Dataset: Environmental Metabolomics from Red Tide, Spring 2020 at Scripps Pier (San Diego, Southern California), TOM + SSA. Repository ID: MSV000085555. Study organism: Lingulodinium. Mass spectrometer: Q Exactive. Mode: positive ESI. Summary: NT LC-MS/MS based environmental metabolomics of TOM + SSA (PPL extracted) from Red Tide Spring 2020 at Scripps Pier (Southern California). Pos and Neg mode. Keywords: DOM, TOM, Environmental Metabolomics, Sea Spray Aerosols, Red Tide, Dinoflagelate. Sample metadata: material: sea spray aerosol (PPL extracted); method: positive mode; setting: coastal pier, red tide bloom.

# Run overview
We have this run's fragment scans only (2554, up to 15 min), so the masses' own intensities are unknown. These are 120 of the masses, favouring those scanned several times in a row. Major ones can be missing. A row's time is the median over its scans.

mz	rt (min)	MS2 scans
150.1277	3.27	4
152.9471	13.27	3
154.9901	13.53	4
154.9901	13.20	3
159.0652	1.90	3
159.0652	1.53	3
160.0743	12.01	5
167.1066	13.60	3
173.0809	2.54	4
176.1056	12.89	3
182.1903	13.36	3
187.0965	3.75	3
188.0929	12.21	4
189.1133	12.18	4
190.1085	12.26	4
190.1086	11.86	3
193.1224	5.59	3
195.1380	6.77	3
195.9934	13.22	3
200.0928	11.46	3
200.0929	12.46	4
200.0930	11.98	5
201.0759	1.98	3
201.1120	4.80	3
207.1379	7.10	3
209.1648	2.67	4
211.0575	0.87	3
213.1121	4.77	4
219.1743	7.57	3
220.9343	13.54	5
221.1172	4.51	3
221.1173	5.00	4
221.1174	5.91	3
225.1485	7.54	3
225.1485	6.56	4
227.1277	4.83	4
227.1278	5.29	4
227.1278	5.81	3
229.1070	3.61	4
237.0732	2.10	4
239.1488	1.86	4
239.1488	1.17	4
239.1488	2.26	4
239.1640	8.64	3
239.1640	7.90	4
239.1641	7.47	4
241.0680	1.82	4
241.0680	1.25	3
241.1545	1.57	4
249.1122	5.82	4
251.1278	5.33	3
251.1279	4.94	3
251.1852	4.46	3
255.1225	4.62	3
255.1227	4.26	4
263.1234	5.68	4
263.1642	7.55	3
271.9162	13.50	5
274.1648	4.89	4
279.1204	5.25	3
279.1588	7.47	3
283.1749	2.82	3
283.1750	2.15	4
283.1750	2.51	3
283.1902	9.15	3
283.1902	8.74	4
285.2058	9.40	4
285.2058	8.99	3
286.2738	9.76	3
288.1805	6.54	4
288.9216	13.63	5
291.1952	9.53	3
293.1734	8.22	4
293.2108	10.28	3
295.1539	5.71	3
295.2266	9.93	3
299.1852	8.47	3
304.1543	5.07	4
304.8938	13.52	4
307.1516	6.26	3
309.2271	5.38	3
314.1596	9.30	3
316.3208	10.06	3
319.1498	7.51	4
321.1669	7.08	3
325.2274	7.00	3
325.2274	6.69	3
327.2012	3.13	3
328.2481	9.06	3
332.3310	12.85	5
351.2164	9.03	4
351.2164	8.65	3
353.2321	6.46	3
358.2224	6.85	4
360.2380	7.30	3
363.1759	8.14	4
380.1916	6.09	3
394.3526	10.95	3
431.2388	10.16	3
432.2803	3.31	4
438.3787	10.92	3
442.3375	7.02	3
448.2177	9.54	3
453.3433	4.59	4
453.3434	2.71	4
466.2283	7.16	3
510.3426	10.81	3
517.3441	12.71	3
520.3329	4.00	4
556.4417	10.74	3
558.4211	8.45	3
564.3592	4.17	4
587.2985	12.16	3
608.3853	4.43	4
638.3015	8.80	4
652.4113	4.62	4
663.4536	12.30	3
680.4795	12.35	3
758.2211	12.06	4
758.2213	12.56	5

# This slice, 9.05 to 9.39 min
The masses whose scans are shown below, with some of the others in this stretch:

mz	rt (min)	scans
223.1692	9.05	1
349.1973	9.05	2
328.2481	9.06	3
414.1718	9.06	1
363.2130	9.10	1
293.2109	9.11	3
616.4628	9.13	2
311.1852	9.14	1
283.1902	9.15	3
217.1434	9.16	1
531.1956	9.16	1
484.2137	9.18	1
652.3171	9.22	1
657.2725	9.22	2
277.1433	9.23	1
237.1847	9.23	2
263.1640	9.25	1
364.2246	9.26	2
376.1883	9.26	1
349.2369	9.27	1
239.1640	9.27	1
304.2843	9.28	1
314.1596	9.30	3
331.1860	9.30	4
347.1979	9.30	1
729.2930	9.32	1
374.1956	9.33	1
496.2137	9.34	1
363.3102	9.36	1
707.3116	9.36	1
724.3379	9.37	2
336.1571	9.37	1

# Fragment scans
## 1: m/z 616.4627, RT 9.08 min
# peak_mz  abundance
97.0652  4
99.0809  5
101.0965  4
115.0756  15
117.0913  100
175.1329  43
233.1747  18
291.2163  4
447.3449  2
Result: [M+NH4]+ of C30H62O11: PPG (10), CC(O)COC(C)COC(C)COC(C)COC(C)COC(C)COC(C)COC(C)COC(C)COC(C)CO, or an isomer much like it.
Possible structures for C30H62O11 [M+NH4]+ (probability): PPG (10), CC(O)COC(C)COC(C)COC(C)COC(C)COC(C)COC(C)COC(C)COC(C)COC(C)CO, p=0.48; CC(O)COC(C)COC(C)COC(C)COC(C)COCC(C)OCC(C)OCC(C)OCC(C)OCC(C)O, p=0.10; not listed, p=0.42
Fragment ions: 99.0809 = C6H11O+; 115.0756 = C6H11O2+; 117.0913 = C6H13O2+; 175.1329 = C9H19O3+; 233.1747 = C12H25O4+

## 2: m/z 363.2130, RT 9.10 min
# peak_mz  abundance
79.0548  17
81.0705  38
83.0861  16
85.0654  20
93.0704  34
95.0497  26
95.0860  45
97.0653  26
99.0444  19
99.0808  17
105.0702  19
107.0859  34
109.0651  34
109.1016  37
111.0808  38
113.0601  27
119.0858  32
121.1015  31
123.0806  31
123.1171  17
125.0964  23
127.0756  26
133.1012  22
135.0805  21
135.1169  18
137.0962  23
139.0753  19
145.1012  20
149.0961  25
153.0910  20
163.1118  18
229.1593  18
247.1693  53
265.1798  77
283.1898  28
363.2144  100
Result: Tentative formulas, best first: C16H31N2O7+ 0.12. Fragments with one fitting formula: 163.1118 C11H15O+, 145.1012 C11H13+, 137.0962 C9H13O+, 135.1169 C10H15+, 127.0756 C7H11O2+, 125.0964 C8H13O+, 123.1171 C9H15+, 119.0858 C9H11+, 113.0601 C6H9O2+, 111.0808 C7H11O+, 109.1016 C8H13+, 109.0651 C7H9O+, 107.0859 C8H11+, 105.0702 C8H9+, 99.0808 C6H11O+, 99.0444 C5H7O2+, 97.0653 C6H9O+, 95.0860 C7H11+, 95.0497 C6H7O+, 93.0704 C7H9+, 85.0654 C5H9O+, 83.0861 C6H11+, 81.0705 C6H9+, 79.0548 C6H7+.

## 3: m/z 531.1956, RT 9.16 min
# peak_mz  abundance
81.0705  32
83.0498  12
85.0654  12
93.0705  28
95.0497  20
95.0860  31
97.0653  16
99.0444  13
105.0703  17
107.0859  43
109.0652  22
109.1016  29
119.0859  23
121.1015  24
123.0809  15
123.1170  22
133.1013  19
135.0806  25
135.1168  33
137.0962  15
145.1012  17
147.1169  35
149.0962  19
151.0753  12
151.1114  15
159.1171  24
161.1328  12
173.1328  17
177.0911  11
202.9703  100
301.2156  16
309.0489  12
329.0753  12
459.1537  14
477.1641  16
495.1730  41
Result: Losses from the precursor: 3 H2O to 477.1641. Fragments with one fitting formula: 173.1328 C13H17+, 161.1328 C12H17+, 159.1171 C12H15+, 147.1169 C11H15+, 145.1012 C11H13+, 137.0962 C9H13O+, 135.1168 C10H15+, 123.1170 C9H15+, 119.0859 C9H11+, 109.1016 C8H13+, 109.0652 C7H9O+, 107.0859 C8H11+, 105.0703 C8H9+, 99.0444 C5H7O2+, 97.0653 C6H9O+, 95.0860 C7H11+, 95.0497 C6H7O+, 93.0705 C7H9+, 85.0654 C5H9O+, 83.0498 C5H7O+, 81.0705 C6H9+.

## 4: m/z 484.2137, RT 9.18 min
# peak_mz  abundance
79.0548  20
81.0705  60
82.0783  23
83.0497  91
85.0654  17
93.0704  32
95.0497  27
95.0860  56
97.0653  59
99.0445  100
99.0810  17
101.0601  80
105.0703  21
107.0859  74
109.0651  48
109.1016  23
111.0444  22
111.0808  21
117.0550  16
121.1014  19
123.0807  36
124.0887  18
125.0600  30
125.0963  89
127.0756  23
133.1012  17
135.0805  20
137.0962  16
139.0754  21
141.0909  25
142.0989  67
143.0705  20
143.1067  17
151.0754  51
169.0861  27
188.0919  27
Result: Tentative formulas, best first: C18H34N3O12+ 0.61. Under C18H34N3O12+: fragment formulas: 188.0919 C8H14NO4+, 169.0861 C9H13O3+, 151.0754 C9H11O2+, 143.1067 C8H15O2+, 143.0705 C7H11O3+, 141.0909 C8H13O2+, 139.0754 C8H11O2+, 137.0962 C9H13O+, 127.0756 C7H11O2+, 125.0963 C8H13O+, 125.0600 C7H9O2+, 117.0550 C5H9O3+, 111.0808 C7H11O+, 111.0444 C6H7O2+, 109.1016 C8H13+, 109.0651 C7H9O+, 107.0859 C8H11+, 105.0703 C8H9+, 101.0601 C5H9O2+, 99.0810 C6H11O+, 99.0445 C5H7O2+, 97.0653 C6H9O+, 95.0860 C7H11+, 95.0497 C6H7O+, 93.0704 C7H9+, 85.0654 C5H9O+, 83.0497 C5H7O+, 81.0705 C6H9+, 79.0548 C6H7+.

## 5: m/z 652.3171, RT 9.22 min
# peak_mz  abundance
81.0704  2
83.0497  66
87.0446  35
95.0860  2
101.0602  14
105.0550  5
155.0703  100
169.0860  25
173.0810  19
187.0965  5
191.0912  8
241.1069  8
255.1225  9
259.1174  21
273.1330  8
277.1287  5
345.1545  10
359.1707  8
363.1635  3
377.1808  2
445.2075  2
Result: Ion C29H50NO15+, likely [M+NH4]+ of C29H46O15; structure open. Likely class: Carboxylic acids and derivatives.
Fragment ions: 83.0497 = C5H7O+; 87.0446 = C4H7O2+; 101.0602 = C5H9O2+; 105.0550 = C4H9O3+; 155.0703 = C8H11O3+; 169.0860 = C9H13O3+; 173.0810 = C8H13O4+; 187.0965 = C9H15O4+; 191.0912 = C8H15O5+; 241.1069 = C12H17O5+; 255.1225 = C13H19O5+; 259.1174 = C12H19O6+; 273.1330 = C13H21O6+; 277.1287 = C12H21O7+; 345.1545 = C16H25O8+; 359.1707 = C17H27O8+

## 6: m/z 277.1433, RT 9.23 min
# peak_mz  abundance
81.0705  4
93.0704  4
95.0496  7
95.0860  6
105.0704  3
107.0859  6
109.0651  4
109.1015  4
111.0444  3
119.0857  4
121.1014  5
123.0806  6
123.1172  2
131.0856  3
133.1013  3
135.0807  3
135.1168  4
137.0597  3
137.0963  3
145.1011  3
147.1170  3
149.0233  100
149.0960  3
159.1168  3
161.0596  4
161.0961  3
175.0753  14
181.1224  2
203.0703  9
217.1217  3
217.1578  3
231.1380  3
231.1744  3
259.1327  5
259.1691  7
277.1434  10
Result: The ion is C16H21O4+.
Fragment ions: 95.0496 = C6H7O+ (C10H14O3 lost); 95.0860 = C7H11+ (C9H10O4 lost); 107.0859 = C8H11+ (C8H10O4 lost); 109.1015 = C8H13+ (C8H8O4 lost); 149.0233 = C8H5O3+ (C8H16O lost); 161.0596 = C10H9O2+ (C6H12O2 lost); 175.0753 = C11H11O2+ (C5H10O2 lost); 203.0703 = C12H11O3+ (C4H10O lost); 259.1327 = C16H19O3+ (H2O lost); 277.1434 = C16H21O4+ precursor

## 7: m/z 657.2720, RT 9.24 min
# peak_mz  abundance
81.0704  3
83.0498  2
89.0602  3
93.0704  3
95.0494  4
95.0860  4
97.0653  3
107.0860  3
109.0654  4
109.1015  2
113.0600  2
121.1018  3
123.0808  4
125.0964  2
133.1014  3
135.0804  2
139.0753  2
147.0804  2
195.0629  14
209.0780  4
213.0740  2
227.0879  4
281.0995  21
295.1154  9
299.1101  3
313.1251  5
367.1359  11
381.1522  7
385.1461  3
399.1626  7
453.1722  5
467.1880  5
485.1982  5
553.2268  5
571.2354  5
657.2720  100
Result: Comes out with scan 5, and together they fit one molecule, C29H46O15, as [M+NH4]+ there and [M+Na]+ here. The ion is then C29H46NaO15+.
Fragment ions: 81.0704 = C6H9+; 83.0498 = C5H7O+; 89.0602 = C4H9O2+; 93.0704 = C7H9+; 95.0494 = C6H7O+; 95.0860 = C7H11+; 97.0653 = C6H9O+; 107.0860 = C8H11+; 109.0654 = C7H9O+; 109.1015 = C8H13+; 113.0600 = C6H9O2+; 125.0964 = C8H13O+; 139.0753 = C8H11O2+; 147.0804 = C10H11O+; 195.0629 = C8H12NaO4+; 209.0780 = C9H14NaO4+; 213.0740 = C8H14NaO5+; 281.0995 = C12H18NaO6+; 295.1154 = C13H20NaO6+; 299.1101 = C12H20NaO7+; 367.1359 = C16H24NaO8+; 381.1522 = C17H26NaO8+; 385.1461 = C16H26NaO9+; 399.1626 = C17H28NaO9+; 453.1722 = C20H30NaO10+; 467.1880 = C21H32NaO10+ (C8H14O5 lost); 571.2354 = C25H40NaO13+ (C4H6O2 lost); 657.2720 = C29H46NaO15+ precursor

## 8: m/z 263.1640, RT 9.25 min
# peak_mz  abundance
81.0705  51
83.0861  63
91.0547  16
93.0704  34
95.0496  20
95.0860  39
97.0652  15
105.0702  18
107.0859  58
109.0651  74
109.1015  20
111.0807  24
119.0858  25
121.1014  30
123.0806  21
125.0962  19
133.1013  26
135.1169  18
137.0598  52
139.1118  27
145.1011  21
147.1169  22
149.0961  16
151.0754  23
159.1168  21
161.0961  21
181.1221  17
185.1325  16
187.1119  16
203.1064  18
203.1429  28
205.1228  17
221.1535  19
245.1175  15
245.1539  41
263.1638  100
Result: The ion is C16H23O3+.
Fragment ions: 81.0705 = C6H9+ (C10H14O3 lost); 83.0861 = C6H11+ (C10H12O3 lost); 91.0547 = C7H7+ (C9H16O3 lost); 93.0704 = C7H9+ (C9H14O3 lost); 95.0496 = C6H7O+ (C10H16O2 lost); 95.0860 = C7H11+ (C9H12O3 lost); 97.0652 = C6H9O+ (C10H14O2 lost); 105.0702 = C8H9+ (C8H14O3 lost); 107.0859 = C8H11+ (C8H12O3 lost); 109.0651 = C7H9O+ (C9H14O2 lost); 109.1015 = C8H13+ (C8H10O3 lost); 111.0807 = C7H11O+ (C9H12O2 lost); 119.0858 = C9H11+ (C7H12O3 lost); 125.0962 = C8H13O+ (C8H10O2 lost); 135.1169 = C10H15+ (C6H8O3 lost); 137.0598 = C8H9O2+ (C8H14O lost); 139.1118 = C9H15O+ (C7H8O2 lost); 145.1011 = C11H13+ (C5H10O3 lost); 147.1169 = C11H15+ (C5H8O3 lost); 151.0754 = C9H11O2+ (C7H12O lost); 159.1168 = C12H15+ (C4H8O3 lost); 161.0961 = C11H13O+ (C5H10O2 lost); 181.1221 = C11H17O2+ (C5H6O lost); 185.1325 = C14H17+ (C2H6O3 lost); 187.1119 = C13H15O+ (C3H8O2 lost); 203.1064 = C13H15O2+ (C3H8O lost); 203.1429 = C14H19O+ (C2H4O2 lost); 205.1228 = C13H17O2+ (C3H6O lost); 221.1535 = C14H21O2+ (C2H2O lost); 245.1539 = C16H21O2+ (H2O lost); 263.1638 = C16H23O3+ precursor

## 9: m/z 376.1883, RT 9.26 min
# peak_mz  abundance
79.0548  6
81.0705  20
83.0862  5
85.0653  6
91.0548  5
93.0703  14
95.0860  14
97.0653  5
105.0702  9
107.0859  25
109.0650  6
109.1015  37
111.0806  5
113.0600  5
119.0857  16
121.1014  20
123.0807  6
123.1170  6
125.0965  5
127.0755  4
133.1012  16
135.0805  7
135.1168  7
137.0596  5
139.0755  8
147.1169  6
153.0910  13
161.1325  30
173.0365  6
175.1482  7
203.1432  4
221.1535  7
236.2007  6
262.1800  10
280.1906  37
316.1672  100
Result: Tentative formulas, best first: C17H31NO6P+ 0.11. Losses from the precursor: C2H4O2 to 316.1672. Fragments with one fitting formula: 161.1325 C12H17+, 147.1169 C11H15+, 135.1168 C10H15+, 123.1170 C9H15+, 119.0857 C9H11+, 111.0806 C7H11O+, 109.1015 C8H13+, 109.0650 C7H9O+, 107.0859 C8H11+, 105.0702 C8H9+, 97.0653 C6H9O+, 95.0860 C7H11+, 93.0703 C7H9+, 85.0653 C5H9O+, 81.0705 C6H9+, 79.0548 C6H7+.

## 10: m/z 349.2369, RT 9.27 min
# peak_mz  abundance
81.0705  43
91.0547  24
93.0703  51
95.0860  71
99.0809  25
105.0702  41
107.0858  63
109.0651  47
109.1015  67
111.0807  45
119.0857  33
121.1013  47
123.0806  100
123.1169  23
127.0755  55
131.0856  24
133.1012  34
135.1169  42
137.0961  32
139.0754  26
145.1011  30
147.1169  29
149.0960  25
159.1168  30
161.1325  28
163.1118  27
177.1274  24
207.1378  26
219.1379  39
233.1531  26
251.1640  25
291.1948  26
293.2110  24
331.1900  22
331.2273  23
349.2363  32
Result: The ion is C21H33O4+.
Fragment ions: 81.0705 = C6H9+; 91.0547 = C7H7+; 93.0703 = C7H9+; 95.0860 = C7H11+; 99.0809 = C6H11O+; 105.0702 = C8H9+; 107.0858 = C8H11+; 109.0651 = C7H9O+; 109.1015 = C8H13+; 111.0807 = C7H11O+; 119.0857 = C9H11+; 123.1169 = C9H15+; 127.0755 = C7H11O2+; 131.0856 = C10H11+; 135.1169 = C10H15+; 137.0961 = C9H13O+; 139.0754 = C8H11O2+; 145.1011 = C11H13+; 147.1169 = C11H15+; 159.1168 = C12H15+ (C9H18O4 lost); 161.1325 = C12H17+ (C9H16O4 lost); 163.1118 = C11H15O+ (C10H18O3 lost); 177.1274 = C12H17O+ (C9H16O3 lost); 207.1378 = C13H19O2+ (C8H14O2 lost); 219.1379 = C14H19O2+ (C7H14O2 lost); 233.1531 = C15H21O2+ (C6H12O2 lost); 251.1640 = C15H23O3+ (C6H10O lost); 293.2110 = C18H29O3+ (C3H4O lost); 331.2273 = C21H31O3+ (H2O lost); 349.2363 = C21H33O4+ precursor

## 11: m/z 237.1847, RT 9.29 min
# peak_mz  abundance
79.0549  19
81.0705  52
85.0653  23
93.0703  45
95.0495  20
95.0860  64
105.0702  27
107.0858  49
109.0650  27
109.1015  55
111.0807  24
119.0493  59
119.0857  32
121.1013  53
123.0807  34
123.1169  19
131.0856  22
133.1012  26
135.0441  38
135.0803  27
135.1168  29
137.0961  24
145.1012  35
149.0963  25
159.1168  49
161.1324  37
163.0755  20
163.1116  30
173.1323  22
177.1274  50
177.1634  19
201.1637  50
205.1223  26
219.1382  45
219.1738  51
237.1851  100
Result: The ion is C15H25O2+.
Fragment ions: 79.0549 = C6H7+ (C9H18O2 lost); 81.0705 = C6H9+ (C9H16O2 lost); 85.0653 = C5H9O+ (C10H16O lost); 93.0703 = C7H9+ (C8H16O2 lost); 95.0495 = C6H7O+ (C9H18O lost); 95.0860 = C7H11+ (C8H14O2 lost); 105.0702 = C8H9+ (C7H16O2 lost); 107.0858 = C8H11+ (C7H14O2 lost); 109.0650 = C7H9O+ (C8H16O lost); 109.1015 = C8H13+ (C7H12O2 lost); 111.0807 = C7H11O+ (C8H14O lost); 119.0493 = C8H7O+; 119.0857 = C9H11+ (C6H14O2 lost); 123.1169 = C9H15+ (C6H10O2 lost); 135.1168 = C10H15+ (C5H10O2 lost); 137.0961 = C9H13O+ (C6H12O lost); 159.1168 = C12H15+; 161.1324 = C12H17+ (C3H8O2 lost); 163.1116 = C11H15O+ (C4H10O lost); 173.1323 = C13H17+; 177.1274 = C12H17O+ (C3H8O lost); 177.1634 = C13H21+ (C2H4O2 lost); 201.1637 = C15H21+ (2 H2O lost); 219.1738 = C15H23O+ (H2O lost); 237.1851 = C15H25O2+ precursor

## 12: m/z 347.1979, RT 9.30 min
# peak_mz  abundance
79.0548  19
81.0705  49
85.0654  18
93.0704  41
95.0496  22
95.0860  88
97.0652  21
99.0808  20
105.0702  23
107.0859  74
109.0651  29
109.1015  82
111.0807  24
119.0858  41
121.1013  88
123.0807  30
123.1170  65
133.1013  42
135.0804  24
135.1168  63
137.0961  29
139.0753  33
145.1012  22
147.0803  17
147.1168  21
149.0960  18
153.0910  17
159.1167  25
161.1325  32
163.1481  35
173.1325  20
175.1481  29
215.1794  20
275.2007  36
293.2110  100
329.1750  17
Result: The ion is C22H28NaO2+. May be an in-source fragment.
Fragment ions: 79.0548 = C6H7+; 81.0705 = C6H9+; 85.0654 = C5H9O+; 93.0704 = C7H9+; 95.0496 = C6H7O+; 95.0860 = C7H11+; 97.0652 = C6H9O+; 99.0808 = C6H11O+; 105.0702 = C8H9+; 107.0859 = C8H11+; 109.0651 = C7H9O+; 109.1015 = C8H13+; 111.0807 = C7H11O+; 119.0858 = C9H11+; 123.1170 = C9H15+; 135.1168 = C10H15+; 137.0961 = C9H13O+; 139.0753 = C8H11O2+; 145.1012 = C11H13+; 147.0803 = C10H11O+; 147.1168 = C11H15+; 153.0910 = C9H13O2+ (C13H15Na lost); 159.1167 = C12H15+ (C10H13NaO2 lost); 161.1325 = C12H17+ (C10H11NaO2 lost); 163.1481 = C12H19+ (C10H9NaO2 lost); 173.1325 = C13H17+ (C9H11NaO2 lost); 175.1481 = C13H19+ (C9H9NaO2 lost); 215.1794 = C16H23+ (C6H5NaO2 lost); 275.2007 = C18H27O2+ (C4HNa lost)

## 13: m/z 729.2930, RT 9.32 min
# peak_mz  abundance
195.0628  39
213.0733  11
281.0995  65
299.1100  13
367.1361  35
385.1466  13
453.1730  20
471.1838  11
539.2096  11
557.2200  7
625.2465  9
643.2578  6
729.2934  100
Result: Ion C32H50NaO17+, likely [M+Na]+ of C32H50O17; structure open.
Possible structures for C32H50O17 [M+Na]+ (probability): CC(O)CC(=O)OC(C)CC(=O)OC(C)CC(=O)OC(C)CC(=O)OC(C)CC(=O)OC(C)CC(=O)OC(C)CC(=O)OC(C)CC(=O)O (in silico), p=0.23; not listed, p=0.77
Fragment ions: 195.0628 = C8H12NaO4+; 213.0733 = C8H14NaO5+; 281.0995 = C12H18NaO6+; 299.1100 = C12H20NaO7+; 367.1361 = C16H24NaO8+; 385.1466 = C16H26NaO9+; 453.1730 = C20H30NaO10+; 471.1838 = C20H32NaO11+; 539.2096 = C24H36NaO12+ (C8H14O5 lost); 557.2200 = C24H38NaO13+ (C8H12O4 lost); 625.2465 = C28H42NaO14+ (C4H8O3 lost); 643.2578 = C28H44NaO15+ (C4H6O2 lost); 729.2934 = C32H50NaO17+ precursor

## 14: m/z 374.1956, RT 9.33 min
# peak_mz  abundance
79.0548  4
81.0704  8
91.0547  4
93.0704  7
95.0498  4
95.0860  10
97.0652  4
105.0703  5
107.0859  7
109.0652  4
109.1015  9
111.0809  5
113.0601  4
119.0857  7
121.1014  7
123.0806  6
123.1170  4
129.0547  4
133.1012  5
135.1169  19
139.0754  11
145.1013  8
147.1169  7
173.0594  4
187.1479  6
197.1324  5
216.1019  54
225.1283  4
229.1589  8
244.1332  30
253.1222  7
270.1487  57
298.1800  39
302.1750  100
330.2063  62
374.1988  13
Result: Formula C21H27NO5, ion [M+H]+. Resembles Spirotetramat (CCOC(=O)OC1=C(c2cc(C)ccc2C)C(=O)NC12CCC(OC)CC2) but not peak for peak; possibly an isomer.
Fragment ions: 119.0857 = C9H11+; 145.1013 = C11H13+; 173.0594 = C11H9O2+; 197.1324 = C15H17+ (C6H11NO5 lost); 216.1019 = C13H14NO2+ (C8H14O3 lost); 244.1332 = C15H18NO2+ (C6H10O3 lost); 253.1222 = C17H17O2+ (C4H11NO3 lost); 270.1487 = C17H20NO2+ (C4H8O3 lost); 298.1800 = C19H24NO2+ (C2H4O3 lost); 302.1750 = C18H24NO3+ (C3H4O2 lost); 330.2063 = C20H28NO3+ (CO2 lost); 374.1988 = C21H28NO5+ precursor

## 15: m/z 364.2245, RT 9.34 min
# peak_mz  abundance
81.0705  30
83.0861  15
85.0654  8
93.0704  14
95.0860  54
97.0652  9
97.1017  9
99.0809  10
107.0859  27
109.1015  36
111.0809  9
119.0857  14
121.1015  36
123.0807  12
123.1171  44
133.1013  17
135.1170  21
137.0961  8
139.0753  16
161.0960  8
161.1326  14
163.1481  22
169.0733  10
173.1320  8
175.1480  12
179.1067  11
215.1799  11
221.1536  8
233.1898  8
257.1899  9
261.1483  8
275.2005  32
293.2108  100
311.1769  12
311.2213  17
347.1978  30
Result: Tentative formulas, best first: C22H31NNaO2+ 0.10. Losses from the precursor: NH3 to 347.1978. Fragments with one fitting formula: 163.1481 C12H19+, 161.1326 C12H17+, 137.0961 C9H13O+, 135.1170 C10H15+, 123.1171 C9H15+, 119.0857 C9H11+, 111.0809 C7H11O+, 109.1015 C8H13+, 107.0859 C8H11+, 99.0809 C6H11O+, 97.1017 C7H13+, 97.0652 C6H9O+, 95.0860 C7H11+, 93.0704 C7H9+, 85.0654 C5H9O+, 83.0861 C6H11+, 81.0705 C6H9+.

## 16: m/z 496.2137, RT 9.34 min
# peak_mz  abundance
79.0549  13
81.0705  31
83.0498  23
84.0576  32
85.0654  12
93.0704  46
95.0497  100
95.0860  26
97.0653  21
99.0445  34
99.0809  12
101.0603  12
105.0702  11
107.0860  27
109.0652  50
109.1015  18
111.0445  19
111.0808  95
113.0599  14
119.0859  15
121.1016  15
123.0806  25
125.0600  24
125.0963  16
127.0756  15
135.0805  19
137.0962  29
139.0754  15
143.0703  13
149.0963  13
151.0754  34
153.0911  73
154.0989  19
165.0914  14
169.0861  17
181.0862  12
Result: Fragments with one fitting formula: 143.0703 C7H11O3+, 137.0962 C9H13O+, 127.0756 C7H11O2+, 125.0963 C8H13O+, 125.0600 C7H9O2+, 119.0859 C9H11+, 113.0599 C6H9O2+, 111.0808 C7H11O+, 111.0445 C6H7O2+, 109.1015 C8H13+, 109.0652 C7H9O+, 107.0860 C8H11+, 105.0702 C8H9+, 101.0603 C5H9O2+, 99.0809 C6H11O+, 99.0445 C5H7O2+, 97.0653 C6H9O+, 95.0860 C7H11+, 95.0497 C6H7O+, 93.0704 C7H9+, 85.0654 C5H9O+, 83.0498 C5H7O+, 81.0705 C6H9+, 79.0549 C6H7+.

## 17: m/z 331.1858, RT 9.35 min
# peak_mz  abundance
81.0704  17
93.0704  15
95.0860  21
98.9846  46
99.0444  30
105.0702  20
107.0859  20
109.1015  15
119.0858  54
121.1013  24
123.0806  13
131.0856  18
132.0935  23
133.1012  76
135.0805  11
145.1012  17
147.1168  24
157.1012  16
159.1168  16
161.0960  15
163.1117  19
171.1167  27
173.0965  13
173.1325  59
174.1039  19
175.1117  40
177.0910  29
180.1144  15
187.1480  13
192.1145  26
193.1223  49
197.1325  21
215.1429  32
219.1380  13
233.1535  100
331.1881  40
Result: Tentative composition C15H27N2O6+. Another ion of the same compound would help confirm this.
Fragment ions: 81.0704 = C6H9+; 93.0704 = C7H9+; 95.0860 = C7H11+; 99.0444 = C5H7O2+; 105.0702 = C8H9+; 107.0859 = C8H11+; 109.1015 = C8H13+; 119.0858 = C9H11+; 131.0856 = C10H11+; 132.0935 = C10H12+•; 145.1012 = C11H13+; 147.1168 = C11H15+ (C4H12N2O6 lost); 157.1012 = C12H13+; 159.1168 = C12H15+; 161.0960 = C11H13O+; 163.1117 = C11H15O+ (C4H12N2O5 lost); 171.1167 = C13H15+; 173.0965 = C12H13O+; 173.1325 = C13H17+; 174.1039 = C12H14O+•; 175.1117 = C12H15O+; 177.0910 = C11H13O2+; 180.1144 = C11H16O2+•; 187.1480 = C14H19+; 192.1145 = C12H16O2+•; 193.1223 = C12H17O2+ (C3H10N2O4 lost); 219.1380 = C14H19O2+; 331.1881 = C15H27N2O6+ precursor

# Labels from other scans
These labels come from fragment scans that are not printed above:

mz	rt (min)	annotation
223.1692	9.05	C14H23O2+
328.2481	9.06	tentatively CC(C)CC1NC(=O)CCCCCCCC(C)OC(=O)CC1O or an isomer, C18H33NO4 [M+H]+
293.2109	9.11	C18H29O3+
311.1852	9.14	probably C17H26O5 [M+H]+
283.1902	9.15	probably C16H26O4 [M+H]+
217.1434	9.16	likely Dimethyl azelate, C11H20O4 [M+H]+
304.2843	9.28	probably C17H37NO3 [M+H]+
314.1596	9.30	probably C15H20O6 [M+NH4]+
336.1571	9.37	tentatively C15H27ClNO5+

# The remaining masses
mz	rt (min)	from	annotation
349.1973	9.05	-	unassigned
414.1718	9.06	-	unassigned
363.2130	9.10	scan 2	unassigned
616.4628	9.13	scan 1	PPG (10) or an isomer, C30H62O11 [M+NH4]+, usually a lab contaminant
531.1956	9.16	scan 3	unassigned
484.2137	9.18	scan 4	unassigned
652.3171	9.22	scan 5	probably C29H46O15 [M+NH4]+
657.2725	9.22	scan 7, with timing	probably [M+Na]+ of the molecule that gives 652.3171 (C29H46O15)
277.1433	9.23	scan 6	C16H21O4+
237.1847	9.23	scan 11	C15H25O2+
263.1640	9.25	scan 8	C16H23O3+
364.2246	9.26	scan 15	unassigned
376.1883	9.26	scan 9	unassigned
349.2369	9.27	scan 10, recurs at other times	C21H33O4+ (perhaps background, or a peak's tail)
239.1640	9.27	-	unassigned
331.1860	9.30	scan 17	tentatively C15H27N2O6+
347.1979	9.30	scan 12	probably C22H28NaO2+
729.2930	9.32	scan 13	probably C32H50O17 [M+Na]+
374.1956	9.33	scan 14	tentatively Spirotetramat or an isomer, C21H27NO5 [M+H]+
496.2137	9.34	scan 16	unassigned
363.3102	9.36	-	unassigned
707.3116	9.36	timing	probably [M+H]+ of the molecule that gives 729.2930 (C32H50O17)
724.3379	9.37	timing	probably [M+NH4]+ of the molecule that gives 729.2930 (C32H50O17)

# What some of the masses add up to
- At 9.22 min, 2 masses probably come from one molecule, C29H46O15: 652.3171 [M+NH4]+ and 657.2725 [M+Na]+.
- At 9.32 min, 3 masses probably come from one molecule, C32H50O17: 729.2930 [M+Na]+, 707.3116 [M+H]+ and 724.3379 [M+NH4]+.